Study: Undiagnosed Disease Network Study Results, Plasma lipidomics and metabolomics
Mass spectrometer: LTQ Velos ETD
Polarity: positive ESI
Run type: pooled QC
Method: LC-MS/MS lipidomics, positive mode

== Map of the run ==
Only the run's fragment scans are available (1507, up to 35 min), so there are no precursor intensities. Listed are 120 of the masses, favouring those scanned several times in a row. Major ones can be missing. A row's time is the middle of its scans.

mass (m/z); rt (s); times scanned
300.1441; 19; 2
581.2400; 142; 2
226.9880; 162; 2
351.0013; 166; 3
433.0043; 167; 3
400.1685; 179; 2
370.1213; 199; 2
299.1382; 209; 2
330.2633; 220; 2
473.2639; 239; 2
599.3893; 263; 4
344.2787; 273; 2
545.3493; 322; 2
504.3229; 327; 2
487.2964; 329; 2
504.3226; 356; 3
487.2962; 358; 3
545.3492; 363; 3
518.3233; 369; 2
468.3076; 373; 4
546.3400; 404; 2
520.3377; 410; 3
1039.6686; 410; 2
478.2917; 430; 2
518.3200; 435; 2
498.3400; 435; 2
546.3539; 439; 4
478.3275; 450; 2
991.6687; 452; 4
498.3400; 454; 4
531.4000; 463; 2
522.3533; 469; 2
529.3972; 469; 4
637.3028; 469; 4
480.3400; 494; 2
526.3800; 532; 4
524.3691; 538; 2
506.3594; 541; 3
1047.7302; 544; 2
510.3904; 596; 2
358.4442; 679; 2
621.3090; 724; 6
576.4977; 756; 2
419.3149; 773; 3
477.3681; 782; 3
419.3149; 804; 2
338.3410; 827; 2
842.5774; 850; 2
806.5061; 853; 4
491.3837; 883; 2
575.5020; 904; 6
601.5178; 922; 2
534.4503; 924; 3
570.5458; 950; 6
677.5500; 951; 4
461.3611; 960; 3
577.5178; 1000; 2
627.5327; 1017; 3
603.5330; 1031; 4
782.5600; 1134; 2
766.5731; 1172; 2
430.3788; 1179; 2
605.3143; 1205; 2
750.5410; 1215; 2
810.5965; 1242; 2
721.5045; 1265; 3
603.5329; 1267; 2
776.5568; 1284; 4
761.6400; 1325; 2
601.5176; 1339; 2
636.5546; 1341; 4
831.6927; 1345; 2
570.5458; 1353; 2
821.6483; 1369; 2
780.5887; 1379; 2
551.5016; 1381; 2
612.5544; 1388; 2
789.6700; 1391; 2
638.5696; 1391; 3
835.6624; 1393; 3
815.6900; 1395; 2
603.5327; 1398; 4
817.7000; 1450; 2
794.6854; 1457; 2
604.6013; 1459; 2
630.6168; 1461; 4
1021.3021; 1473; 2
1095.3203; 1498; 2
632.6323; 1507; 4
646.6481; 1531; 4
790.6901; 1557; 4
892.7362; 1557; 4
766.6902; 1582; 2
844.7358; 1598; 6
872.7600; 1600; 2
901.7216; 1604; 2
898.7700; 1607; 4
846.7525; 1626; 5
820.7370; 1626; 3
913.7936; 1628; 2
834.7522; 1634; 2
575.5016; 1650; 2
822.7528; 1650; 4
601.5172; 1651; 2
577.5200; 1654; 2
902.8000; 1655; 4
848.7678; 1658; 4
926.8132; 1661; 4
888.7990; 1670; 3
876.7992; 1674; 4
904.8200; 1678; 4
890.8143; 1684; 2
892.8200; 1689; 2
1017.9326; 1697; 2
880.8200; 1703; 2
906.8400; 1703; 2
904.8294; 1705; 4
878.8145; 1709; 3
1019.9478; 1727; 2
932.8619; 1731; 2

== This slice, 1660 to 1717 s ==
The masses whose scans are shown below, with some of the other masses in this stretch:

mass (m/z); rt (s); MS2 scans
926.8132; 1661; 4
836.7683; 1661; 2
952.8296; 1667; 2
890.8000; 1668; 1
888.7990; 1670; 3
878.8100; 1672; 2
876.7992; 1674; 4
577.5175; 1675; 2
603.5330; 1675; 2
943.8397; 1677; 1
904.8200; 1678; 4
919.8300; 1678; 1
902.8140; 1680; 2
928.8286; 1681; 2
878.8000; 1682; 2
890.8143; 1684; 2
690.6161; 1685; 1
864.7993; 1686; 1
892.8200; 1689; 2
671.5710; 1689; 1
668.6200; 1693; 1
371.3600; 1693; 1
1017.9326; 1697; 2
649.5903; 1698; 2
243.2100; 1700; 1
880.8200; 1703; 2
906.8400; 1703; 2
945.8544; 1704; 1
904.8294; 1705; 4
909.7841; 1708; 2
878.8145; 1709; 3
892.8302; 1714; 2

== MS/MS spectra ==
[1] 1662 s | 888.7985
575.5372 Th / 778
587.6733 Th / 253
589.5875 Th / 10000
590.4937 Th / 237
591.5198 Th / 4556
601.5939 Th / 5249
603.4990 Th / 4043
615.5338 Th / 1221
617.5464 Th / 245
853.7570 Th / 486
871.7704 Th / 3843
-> Ion formula C56H106NO6+; adduct and structure open.

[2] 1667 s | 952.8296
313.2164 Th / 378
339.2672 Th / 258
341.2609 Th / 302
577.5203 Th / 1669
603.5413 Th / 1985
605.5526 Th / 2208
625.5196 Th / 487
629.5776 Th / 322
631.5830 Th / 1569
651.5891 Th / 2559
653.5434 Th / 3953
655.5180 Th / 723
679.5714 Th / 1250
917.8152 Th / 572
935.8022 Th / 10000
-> Ion formula C61H110NO6+; adduct and structure open.

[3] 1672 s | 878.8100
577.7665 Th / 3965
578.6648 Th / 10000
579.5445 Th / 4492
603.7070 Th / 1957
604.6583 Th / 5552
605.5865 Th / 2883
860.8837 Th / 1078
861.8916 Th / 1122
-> Ion formula probably C55H106NO6+. What was isolated is the M+2 isotope of that ion.

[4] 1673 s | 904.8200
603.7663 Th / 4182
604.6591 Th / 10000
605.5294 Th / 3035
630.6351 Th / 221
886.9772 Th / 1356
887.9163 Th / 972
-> Ion formula probably C57H108NO6+. What was isolated is the M+2 isotope of that ion.

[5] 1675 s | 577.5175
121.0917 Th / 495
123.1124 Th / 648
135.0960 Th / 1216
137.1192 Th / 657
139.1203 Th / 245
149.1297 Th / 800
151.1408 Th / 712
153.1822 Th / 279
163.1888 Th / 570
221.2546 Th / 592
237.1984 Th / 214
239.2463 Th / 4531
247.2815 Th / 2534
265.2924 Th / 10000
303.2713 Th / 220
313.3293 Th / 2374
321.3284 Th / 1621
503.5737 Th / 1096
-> Ion formula probably C37H69O4+. Some main peaks are unassigned, so the spectrum may be mixed.

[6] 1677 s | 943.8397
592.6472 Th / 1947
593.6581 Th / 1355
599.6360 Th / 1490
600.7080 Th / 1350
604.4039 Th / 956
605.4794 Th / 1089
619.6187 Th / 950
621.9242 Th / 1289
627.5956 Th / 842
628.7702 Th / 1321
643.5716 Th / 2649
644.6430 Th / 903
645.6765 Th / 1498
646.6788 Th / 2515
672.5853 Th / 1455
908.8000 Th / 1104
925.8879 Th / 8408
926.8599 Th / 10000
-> Ion formula probably C59H111N2O6+. This ion alone may not settle the call.

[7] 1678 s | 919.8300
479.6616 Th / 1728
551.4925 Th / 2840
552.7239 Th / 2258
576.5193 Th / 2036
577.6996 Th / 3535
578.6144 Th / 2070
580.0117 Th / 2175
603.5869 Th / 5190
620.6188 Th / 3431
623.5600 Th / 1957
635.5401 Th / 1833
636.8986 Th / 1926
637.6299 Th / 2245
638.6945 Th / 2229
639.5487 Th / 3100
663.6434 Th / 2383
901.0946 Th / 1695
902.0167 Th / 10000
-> Ion formula probably C57H109N2O6+. What was isolated is the M+2 isotope of that ion.

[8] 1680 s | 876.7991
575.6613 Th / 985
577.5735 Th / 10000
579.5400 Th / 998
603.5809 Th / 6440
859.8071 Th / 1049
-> Ion formula C55H106NO6+; adduct and structure open. This scan alone may not settle the call.

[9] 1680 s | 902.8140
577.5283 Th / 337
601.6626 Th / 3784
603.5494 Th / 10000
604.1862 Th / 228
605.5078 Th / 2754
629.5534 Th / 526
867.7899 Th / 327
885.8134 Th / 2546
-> Ion formula probably C57H108NO6+. This scan alone may not settle the call. Some main peaks are unassigned, so the spectrum may be mixed.

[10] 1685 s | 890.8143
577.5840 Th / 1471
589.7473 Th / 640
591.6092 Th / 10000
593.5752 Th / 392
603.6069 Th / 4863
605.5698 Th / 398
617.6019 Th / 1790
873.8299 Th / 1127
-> Ion formula probably C56H108NO6+.

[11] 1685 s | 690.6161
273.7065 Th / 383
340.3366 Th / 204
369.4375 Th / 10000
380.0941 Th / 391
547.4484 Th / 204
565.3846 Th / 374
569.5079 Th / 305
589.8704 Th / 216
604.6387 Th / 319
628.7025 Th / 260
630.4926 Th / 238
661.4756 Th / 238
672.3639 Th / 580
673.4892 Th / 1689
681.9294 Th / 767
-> Ion formula probably C47H80NO2+. This scan alone may not settle the call. Some main peaks are unassigned, so the spectrum may be mixed.

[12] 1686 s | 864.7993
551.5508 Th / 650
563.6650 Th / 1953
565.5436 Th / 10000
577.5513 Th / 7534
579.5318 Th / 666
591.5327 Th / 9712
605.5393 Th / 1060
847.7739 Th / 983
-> Ion formula probably C54H106NO6+.

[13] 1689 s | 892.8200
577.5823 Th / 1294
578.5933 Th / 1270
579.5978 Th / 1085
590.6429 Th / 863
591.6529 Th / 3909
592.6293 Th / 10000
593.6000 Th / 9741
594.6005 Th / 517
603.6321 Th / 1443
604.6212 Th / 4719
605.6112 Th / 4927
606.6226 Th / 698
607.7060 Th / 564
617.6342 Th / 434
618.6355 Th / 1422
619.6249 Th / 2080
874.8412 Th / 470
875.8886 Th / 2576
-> Ion formula probably C56H108NO6+. What was isolated is the M+2 isotope of that ion.

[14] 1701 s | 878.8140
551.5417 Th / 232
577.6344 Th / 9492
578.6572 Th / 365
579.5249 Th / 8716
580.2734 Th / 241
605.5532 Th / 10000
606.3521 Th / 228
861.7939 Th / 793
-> Ion formula C55H108NO6+; adduct and structure open.

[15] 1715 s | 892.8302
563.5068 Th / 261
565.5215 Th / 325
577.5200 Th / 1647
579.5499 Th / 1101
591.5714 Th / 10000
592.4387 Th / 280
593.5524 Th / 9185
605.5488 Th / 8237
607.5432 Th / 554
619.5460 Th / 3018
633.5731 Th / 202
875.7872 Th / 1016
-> C56H110NO6+; most likely C56H106O6 as [M+NH4]+. No structure assigned.

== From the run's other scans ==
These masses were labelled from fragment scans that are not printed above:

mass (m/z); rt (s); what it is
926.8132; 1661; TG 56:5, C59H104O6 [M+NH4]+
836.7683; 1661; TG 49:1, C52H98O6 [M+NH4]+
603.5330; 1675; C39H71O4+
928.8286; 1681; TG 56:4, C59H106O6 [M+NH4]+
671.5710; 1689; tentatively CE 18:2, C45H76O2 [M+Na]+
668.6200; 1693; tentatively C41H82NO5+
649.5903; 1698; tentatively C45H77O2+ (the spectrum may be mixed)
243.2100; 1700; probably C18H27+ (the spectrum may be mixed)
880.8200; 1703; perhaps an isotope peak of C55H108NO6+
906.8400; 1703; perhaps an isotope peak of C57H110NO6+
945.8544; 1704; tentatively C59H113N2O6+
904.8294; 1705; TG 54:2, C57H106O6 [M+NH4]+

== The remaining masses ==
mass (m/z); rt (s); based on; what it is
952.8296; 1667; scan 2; C61H110NO6+
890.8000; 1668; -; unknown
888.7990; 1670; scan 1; C56H106NO6+
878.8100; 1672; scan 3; perhaps an isotope peak of C55H106NO6+
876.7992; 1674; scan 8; probably C55H106NO6+
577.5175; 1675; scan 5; tentatively C37H69O4+ (the spectrum may be mixed)
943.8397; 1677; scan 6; tentatively C59H111N2O6+
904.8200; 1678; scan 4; perhaps an isotope peak of C57H108NO6+
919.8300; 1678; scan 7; perhaps an isotope peak of C57H109N2O6+
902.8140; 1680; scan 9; tentatively C57H108NO6+ (the spectrum may be mixed)
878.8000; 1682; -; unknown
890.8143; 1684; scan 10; tentatively C56H108NO6+
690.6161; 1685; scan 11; tentatively C47H80NO2+ (the spectrum may be mixed)
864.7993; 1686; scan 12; tentatively C54H106NO6+
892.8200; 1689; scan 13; perhaps an isotope peak of C56H108NO6+
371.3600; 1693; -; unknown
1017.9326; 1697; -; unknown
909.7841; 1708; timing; probably [M+Na]+ of the molecule that gives 904.8294 (TG 54:2)
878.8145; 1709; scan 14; C55H108NO6+
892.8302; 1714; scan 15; probably C56H106O6 [M+NH4]+

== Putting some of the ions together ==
- At 1705 s, 2 masses probably come from one molecule, TG 54:2 (C57H106O6): 904.8294 [M+NH4]+ and 909.7841 [M+Na]+.